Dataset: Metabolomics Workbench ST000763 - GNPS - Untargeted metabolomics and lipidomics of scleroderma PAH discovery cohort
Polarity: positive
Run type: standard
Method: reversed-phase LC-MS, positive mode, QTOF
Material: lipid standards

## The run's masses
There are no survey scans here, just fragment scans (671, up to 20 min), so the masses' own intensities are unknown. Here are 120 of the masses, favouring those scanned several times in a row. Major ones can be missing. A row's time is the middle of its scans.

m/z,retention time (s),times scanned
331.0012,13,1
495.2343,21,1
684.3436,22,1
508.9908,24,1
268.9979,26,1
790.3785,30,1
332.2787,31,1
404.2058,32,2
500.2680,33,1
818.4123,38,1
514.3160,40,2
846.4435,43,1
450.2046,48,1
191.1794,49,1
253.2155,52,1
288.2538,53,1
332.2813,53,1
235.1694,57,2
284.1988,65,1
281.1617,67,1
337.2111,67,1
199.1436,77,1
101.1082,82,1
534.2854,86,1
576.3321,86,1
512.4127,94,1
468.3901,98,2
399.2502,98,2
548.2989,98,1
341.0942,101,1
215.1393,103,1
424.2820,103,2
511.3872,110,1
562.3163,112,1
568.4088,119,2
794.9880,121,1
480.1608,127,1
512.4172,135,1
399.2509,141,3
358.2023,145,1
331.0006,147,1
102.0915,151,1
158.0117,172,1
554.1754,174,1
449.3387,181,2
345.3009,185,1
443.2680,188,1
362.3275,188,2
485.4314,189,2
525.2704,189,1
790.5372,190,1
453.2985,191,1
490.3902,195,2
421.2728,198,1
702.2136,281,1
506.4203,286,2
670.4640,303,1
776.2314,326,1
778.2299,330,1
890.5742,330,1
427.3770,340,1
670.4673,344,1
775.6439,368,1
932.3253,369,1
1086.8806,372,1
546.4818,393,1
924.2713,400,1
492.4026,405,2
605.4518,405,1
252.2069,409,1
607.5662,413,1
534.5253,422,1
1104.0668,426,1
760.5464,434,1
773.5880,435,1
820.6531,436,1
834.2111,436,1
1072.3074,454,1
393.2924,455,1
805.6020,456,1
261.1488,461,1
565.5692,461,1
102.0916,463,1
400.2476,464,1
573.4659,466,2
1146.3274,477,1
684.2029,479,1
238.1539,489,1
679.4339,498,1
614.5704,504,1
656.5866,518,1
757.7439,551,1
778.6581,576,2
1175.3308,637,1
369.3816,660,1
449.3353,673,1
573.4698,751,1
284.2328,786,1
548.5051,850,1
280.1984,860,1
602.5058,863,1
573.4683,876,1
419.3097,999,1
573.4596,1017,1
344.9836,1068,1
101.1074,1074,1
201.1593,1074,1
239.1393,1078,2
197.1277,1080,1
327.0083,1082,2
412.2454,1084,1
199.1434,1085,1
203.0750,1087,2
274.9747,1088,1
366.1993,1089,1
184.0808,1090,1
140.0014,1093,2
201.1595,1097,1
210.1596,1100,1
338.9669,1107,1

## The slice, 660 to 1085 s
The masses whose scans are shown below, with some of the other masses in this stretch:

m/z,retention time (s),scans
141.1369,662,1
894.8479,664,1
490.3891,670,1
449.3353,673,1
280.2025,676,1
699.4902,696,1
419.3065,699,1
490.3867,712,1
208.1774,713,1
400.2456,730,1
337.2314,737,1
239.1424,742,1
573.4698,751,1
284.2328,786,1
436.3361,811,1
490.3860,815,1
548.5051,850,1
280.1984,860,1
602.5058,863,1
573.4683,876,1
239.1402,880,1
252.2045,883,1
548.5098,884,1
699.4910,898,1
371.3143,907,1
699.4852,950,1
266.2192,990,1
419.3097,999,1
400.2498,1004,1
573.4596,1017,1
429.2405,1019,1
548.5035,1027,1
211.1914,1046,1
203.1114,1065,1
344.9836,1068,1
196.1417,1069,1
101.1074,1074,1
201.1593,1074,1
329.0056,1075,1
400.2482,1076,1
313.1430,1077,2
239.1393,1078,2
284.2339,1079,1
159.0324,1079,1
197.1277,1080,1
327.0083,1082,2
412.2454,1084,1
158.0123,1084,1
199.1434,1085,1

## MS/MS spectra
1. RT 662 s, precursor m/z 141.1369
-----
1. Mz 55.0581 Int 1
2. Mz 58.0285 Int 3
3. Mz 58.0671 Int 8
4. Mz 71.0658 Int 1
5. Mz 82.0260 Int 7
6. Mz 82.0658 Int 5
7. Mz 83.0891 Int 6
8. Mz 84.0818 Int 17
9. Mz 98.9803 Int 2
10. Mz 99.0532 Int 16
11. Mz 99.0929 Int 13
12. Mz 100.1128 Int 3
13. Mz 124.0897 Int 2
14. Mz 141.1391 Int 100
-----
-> Likely formula C8H16N2 ([M+H]+, ion C8H17N2+).

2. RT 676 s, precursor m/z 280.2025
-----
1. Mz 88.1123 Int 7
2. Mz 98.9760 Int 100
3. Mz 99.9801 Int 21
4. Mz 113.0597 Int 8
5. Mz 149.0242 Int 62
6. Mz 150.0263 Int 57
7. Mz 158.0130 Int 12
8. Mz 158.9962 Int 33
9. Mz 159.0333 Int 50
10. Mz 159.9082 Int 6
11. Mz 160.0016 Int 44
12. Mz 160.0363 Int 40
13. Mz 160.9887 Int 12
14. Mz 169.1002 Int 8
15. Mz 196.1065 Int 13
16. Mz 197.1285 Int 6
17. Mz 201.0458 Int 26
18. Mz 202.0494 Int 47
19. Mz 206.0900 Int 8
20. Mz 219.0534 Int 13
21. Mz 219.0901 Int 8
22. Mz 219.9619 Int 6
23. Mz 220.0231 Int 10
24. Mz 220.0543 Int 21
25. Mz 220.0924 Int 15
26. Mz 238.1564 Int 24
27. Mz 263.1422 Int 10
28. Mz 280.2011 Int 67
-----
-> Precursor loses C3H6 to 238.1564. Low-mass fragments fit 88.1123 C5H14N+. Formula: undetermined. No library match.

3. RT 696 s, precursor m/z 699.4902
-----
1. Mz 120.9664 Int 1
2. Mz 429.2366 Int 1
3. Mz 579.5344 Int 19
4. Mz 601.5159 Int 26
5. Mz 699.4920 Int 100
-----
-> Likely formula C37H73O8P ([M+Na]+, ion C37H73NaO8P+). Estimated probability 0.80. Likely class: Glycerophospholipids.
Fragment ions:
- 699.4920 precursor
- 601.5159 C37H70NaO4+ (loss of H3PO4)
- 579.5344 C35H72NaO4+

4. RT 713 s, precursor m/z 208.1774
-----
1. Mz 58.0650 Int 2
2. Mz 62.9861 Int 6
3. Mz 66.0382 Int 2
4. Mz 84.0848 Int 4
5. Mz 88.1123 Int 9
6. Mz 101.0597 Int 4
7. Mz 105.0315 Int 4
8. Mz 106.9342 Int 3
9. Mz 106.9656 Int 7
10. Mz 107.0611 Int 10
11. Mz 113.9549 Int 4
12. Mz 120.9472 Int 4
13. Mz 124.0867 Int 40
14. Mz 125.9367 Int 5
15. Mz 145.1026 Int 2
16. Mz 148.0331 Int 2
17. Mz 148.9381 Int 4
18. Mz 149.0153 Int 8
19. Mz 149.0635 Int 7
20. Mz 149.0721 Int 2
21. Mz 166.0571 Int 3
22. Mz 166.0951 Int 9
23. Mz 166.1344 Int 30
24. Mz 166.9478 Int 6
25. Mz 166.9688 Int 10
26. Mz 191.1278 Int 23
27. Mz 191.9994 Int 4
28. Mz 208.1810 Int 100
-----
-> Low-mass fragments fit 88.1123 C5H14N+, 58.0650 C3H8N+. Formula: undetermined. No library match.

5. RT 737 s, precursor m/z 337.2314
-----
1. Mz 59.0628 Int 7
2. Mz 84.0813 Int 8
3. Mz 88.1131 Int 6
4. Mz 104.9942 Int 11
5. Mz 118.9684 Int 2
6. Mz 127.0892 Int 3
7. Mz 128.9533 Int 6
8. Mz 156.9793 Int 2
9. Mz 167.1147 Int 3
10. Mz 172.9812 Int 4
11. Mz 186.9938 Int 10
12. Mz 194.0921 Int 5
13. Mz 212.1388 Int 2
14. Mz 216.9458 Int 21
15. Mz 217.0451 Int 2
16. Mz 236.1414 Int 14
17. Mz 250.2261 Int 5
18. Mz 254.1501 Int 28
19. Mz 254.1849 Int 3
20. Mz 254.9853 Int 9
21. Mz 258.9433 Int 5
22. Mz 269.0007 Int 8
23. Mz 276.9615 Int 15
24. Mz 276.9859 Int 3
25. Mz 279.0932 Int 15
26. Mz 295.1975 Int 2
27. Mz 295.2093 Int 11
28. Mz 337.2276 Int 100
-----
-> Low-mass fragments fit 88.1131 C5H14N+, 84.0813 C5H10N+. Formula: undetermined. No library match.

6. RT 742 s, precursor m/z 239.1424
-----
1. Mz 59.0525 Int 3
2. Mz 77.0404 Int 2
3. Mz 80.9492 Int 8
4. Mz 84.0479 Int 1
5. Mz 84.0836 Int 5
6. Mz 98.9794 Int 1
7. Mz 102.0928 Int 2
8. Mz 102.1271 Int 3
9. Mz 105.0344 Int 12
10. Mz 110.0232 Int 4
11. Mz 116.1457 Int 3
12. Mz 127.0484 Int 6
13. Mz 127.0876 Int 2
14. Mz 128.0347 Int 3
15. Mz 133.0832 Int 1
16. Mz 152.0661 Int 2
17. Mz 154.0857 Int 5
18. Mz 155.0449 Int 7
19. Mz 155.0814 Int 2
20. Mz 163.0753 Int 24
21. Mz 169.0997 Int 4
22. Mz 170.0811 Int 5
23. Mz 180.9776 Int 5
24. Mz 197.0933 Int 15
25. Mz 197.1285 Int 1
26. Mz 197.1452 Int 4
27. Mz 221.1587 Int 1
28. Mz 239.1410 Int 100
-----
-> Low-mass fragments fit 102.1271 C6H16N+, 102.0928 C5H12NO+. Formula: undetermined. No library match.

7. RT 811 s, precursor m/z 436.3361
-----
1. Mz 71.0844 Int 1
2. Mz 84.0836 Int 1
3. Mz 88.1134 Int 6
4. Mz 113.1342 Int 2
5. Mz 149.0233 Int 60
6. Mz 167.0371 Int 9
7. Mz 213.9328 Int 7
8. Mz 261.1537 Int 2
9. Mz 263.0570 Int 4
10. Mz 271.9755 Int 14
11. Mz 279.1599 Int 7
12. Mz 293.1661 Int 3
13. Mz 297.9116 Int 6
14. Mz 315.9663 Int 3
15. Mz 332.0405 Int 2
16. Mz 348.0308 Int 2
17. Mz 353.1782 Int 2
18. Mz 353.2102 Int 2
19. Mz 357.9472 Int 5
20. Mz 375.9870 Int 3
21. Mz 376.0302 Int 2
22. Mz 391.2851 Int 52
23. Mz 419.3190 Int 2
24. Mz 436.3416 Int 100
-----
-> Likely formula C26H42O4 ([M+NH4]+, ion C26H46NO4+). Estimated probability 0.91. Likely class: Benzene and substituted derivatives.
Fragment ions:
- 436.3416 precursor
- 419.3190 C26H43O4+ (loss of NH3)
- 391.2851 C24H39O4+ (loss of C2H7N)
- 279.1599 C16H23O4+
- 149.0233 C8H5O3+

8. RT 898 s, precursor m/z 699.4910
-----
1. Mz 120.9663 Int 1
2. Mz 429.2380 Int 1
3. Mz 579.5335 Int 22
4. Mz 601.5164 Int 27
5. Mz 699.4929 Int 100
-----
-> Likely formula C37H73O8P ([M+Na]+, ion C37H73NaO8P+). Estimated probability 0.99. Likely class: Glycerophospholipids.
Fragment ions:
- 699.4929 precursor
- 601.5164 C37H70NaO4+ (loss of H3PO4)
- 579.5335 C35H72NaO4+

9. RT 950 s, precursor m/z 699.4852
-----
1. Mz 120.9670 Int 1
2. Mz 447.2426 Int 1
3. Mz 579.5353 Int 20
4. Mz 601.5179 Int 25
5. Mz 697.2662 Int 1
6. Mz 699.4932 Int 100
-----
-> Likely formula C37H73O8P ([M+Na]+, ion C37H73NaO8P+). Estimated probability 0.99. Likely class: Glycerophospholipids.
Fragment ions:
- 699.4932 precursor
- 601.5179 C37H70NaO4+ (loss of H3PO4)
- 579.5353 C35H72NaO4+

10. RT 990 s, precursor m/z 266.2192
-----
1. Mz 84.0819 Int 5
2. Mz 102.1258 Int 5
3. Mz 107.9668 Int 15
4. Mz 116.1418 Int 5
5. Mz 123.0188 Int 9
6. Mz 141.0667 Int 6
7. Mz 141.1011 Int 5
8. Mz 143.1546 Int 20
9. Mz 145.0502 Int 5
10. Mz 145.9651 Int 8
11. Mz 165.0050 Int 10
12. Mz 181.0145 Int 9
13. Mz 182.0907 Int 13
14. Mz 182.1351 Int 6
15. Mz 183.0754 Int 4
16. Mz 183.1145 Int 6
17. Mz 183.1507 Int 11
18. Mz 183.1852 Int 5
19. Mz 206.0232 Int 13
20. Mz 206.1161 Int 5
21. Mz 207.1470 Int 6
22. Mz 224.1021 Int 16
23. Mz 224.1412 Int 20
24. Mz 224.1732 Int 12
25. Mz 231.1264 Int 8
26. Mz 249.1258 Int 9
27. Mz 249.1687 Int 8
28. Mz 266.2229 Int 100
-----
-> Precursor loses C3H6 to 224.1732, C3H9N to 207.1470. Low-mass fragments fit 143.1546 C8H19N2+, 116.1418 C7H18N+, 84.0819 C5H10N+. Formula: undetermined. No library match.

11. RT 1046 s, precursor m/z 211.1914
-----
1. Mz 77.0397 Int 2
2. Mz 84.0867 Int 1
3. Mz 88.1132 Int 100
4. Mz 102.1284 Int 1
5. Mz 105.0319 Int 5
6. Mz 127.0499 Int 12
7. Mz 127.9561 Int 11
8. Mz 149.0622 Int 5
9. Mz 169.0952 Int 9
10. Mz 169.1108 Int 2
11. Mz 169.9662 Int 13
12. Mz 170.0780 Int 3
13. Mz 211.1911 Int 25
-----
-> Low-mass fragments fit 88.1132 C5H14N+. Formula candidates: C11H23N4+, score 0.10. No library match.

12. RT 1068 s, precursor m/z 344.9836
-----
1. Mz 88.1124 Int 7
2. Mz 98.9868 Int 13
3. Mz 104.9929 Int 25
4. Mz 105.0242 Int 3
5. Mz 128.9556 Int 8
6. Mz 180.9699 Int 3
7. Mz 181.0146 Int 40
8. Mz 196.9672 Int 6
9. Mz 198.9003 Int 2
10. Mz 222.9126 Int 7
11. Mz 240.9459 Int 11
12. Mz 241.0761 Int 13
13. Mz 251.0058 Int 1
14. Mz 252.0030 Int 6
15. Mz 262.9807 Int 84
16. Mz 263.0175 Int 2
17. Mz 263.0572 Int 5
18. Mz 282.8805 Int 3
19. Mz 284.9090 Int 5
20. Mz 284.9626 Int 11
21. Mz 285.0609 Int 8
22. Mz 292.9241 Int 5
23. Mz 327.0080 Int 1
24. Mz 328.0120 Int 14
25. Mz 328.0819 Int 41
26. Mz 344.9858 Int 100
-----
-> Precursor loses C2H4O2 to 284.9626. Low-mass fragments fit 88.1124 C5H14N+. Formula: undetermined. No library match.

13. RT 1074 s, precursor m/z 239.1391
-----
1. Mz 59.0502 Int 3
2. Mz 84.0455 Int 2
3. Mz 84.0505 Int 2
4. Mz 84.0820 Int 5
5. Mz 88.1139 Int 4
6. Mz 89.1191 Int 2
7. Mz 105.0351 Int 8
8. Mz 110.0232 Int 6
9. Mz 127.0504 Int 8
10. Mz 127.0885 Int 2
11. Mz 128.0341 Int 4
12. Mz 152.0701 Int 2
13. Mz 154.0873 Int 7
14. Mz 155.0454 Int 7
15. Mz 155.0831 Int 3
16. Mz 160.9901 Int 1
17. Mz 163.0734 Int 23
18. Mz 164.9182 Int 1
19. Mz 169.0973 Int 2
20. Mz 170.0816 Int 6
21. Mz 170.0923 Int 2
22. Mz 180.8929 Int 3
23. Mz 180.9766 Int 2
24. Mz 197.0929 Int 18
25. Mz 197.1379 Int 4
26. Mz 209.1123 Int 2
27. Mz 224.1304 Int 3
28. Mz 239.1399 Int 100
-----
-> Ion formula probably C12H19N2O3+. This ion alone may not settle the call. Estimated probability 0.56.
Fragment ions:
- 239.1399 precursor
- 197.0929 C9H13N2O3+ (loss of C3H6)
- 170.0816 C8H12NO3+ (loss of C4H7N)
- 169.0973 C8H13N2O2+ (loss of C4H6O)
- 155.0831 C7H11N2O2+ (loss of C5H8O)
- 155.0454 C6H7N2O3+ (loss of C6H12)
- 154.0873 C8H12NO2+ (loss of C4H7NO)
- 152.0701 C8H10NO2+ (loss of C4H9NO)
- 128.0341 C5H6NO3+
- 127.0504 C5H7N2O2+
- 110.0232 C5H4NO2+
- 105.0351 C7H5O+
- 84.0820 C5H10N+
- 84.0455 C4H6NO+
- 59.0502 C3H7O+

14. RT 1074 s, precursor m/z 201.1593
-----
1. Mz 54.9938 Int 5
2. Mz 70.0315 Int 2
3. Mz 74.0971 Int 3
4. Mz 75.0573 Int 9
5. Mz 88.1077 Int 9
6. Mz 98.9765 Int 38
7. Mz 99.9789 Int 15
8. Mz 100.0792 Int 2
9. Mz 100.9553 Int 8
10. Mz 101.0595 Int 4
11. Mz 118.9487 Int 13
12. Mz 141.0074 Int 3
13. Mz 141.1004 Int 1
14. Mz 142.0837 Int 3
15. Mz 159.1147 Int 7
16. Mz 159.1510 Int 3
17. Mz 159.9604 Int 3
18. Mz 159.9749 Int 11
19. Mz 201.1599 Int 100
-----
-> Low-mass fragments fit 159.1510 C8H19N2O+, 74.0971 C4H12N+. Formula: undetermined. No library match.

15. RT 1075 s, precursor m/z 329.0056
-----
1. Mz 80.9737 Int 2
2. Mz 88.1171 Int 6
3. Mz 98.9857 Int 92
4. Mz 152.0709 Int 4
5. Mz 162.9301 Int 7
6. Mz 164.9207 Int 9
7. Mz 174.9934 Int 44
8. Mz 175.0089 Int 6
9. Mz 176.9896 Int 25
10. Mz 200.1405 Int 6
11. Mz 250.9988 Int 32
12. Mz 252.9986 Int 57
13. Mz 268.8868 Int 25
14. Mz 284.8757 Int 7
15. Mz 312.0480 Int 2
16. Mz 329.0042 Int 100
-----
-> Likely formula C10H14N2O4S2 ([M+K]+, ion C10H14KN2O4S2+). Estimated probability 0.87. Likely class: Benzene and substituted derivatives. This scan alone may not settle the call.
Fragment ions:
- 329.0042 precursor
- 176.9896 C6H6KN2S+
- 174.9934 C3H8KN2O2S+
- 162.9301 C2H4KO2S2+
- 152.0709 C8H10NO2+
- 98.9857 C2H4KO2+

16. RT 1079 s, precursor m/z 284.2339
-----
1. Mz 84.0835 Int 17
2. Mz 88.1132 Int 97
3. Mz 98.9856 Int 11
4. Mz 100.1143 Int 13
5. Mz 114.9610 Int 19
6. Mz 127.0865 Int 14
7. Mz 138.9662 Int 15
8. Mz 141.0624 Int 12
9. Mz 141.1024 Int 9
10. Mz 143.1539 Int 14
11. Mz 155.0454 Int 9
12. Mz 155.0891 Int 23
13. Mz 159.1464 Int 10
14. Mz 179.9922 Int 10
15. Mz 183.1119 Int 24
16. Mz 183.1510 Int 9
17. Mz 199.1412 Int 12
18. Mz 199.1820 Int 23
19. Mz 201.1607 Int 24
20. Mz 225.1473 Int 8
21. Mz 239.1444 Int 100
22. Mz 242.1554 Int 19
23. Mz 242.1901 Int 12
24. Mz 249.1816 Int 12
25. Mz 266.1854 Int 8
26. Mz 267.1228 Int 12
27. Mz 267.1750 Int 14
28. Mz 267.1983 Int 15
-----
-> Low-mass fragments fit 143.1539 C8H19N2+, 88.1132 C5H14N+. Formula: undetermined. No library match.

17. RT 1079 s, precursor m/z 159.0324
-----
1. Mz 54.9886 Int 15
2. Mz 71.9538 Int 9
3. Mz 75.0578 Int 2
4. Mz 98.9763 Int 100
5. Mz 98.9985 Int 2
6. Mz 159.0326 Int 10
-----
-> Reads as inorganic or metal-containing ion. This scan alone may not settle the call. Estimated probability 0.71.

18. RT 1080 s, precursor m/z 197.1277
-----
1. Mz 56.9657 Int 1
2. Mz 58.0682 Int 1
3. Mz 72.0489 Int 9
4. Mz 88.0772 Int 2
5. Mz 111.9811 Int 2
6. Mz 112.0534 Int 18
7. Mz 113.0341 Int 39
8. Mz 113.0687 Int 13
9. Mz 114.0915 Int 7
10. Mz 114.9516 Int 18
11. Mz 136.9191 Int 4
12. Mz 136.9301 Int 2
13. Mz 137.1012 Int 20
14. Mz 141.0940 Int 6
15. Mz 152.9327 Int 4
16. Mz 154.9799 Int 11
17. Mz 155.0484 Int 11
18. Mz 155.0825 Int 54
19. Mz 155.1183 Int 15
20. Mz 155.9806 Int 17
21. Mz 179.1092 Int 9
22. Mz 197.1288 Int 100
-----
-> Likely formula C10H16N2O2 ([M+H]+, ion C10H17N2O2+). This scan alone may not settle the call. Estimated probability 0.80.
Fragment ions:
- 197.1288 precursor
- 155.1183 C8H15N2O+ (loss of C2H2O)
- 155.0825 C7H11N2O2+ (loss of C3H6)
- 114.0915 C6H12NO+ (loss of C4H5NO)
- 113.0341 C4H5N2O2+ (loss of C6H12)

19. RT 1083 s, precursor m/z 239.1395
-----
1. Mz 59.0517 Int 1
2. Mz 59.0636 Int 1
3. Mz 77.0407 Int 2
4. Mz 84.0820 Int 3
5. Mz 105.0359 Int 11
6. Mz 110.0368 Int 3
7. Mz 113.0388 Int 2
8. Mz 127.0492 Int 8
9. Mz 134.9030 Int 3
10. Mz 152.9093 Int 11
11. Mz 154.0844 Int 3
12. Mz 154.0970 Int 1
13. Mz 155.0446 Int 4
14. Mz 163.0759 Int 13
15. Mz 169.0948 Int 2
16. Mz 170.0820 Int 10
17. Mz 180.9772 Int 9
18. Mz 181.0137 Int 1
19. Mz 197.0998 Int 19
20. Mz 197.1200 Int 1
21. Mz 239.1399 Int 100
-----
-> Ion formula probably C12H19N2O3+. This ion alone may not settle the call.

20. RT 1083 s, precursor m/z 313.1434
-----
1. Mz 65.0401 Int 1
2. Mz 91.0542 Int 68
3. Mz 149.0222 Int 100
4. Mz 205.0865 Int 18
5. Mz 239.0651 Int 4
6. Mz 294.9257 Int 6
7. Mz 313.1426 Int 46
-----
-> Likely Benzyl butyl phthalate, CCCCOC(=O)c1ccccc1C(=O)OCc1ccccc1 or a close isomer (C19H20O4, [M+H]+). Estimated probability 0.81. Likely class: Benzene and substituted derivatives.
Chance of each structure for C19H20O4 [M+H]+:
- Benzyl butyl phthalate, CCCCOC(=O)c1ccccc1C(=O)OCc1ccccc1, p=0.45
- something else, p=0.55
Fragment ions:
- 313.1426 precursor
- 205.0865 C12H13O3+
- 149.0222 C8H5O3+
- 91.0542 C7H7+

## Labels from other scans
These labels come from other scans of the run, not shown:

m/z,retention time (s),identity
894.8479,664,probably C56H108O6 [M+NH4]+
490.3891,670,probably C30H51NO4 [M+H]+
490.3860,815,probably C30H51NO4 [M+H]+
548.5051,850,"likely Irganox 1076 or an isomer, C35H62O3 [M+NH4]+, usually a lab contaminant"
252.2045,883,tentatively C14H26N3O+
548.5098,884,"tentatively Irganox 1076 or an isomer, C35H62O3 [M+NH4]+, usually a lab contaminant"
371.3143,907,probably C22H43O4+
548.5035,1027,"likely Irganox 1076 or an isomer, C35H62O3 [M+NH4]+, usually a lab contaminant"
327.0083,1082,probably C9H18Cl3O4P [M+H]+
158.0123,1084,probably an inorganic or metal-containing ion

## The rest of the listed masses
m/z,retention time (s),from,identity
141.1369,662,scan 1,probably C8H16N2 [M+H]+
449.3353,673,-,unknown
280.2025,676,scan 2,unknown
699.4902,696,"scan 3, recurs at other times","probably C37H73O8P [M+Na]+ (perhaps background, or a peak's tail)"
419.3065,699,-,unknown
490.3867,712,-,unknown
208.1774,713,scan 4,unknown
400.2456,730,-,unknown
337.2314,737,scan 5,unknown
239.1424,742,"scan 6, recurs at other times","unknown (perhaps background, or a peak's tail)"
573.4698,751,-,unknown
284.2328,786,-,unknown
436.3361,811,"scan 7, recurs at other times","probably C26H42O4 [M+NH4]+ (perhaps background, or a peak's tail)"
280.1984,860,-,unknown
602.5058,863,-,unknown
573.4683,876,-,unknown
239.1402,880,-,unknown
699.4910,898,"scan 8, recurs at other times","probably C37H73O8P [M+Na]+ (perhaps background, or a peak's tail)"
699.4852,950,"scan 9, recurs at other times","probably C37H73O8P [M+Na]+ (perhaps background, or a peak's tail)"
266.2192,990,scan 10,unknown
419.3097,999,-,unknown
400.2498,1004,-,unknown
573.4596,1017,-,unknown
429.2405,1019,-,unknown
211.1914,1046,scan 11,unknown
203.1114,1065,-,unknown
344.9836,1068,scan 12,unknown
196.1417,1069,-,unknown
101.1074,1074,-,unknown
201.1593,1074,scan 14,unknown
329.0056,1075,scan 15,probably C10H14N2O4S2 [M+K]+
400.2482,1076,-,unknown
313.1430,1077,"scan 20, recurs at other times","likely Benzyl butyl phthalate or an isomer, C19H20O4 [M+H]+, usually a lab contaminant (perhaps background, or a peak's tail)"
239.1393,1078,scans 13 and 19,tentatively C12H19N2O3+
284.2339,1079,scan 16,unknown
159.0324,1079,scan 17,probably an inorganic or metal-containing ion
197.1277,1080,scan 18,probably C10H16N2O2 [M+H]+
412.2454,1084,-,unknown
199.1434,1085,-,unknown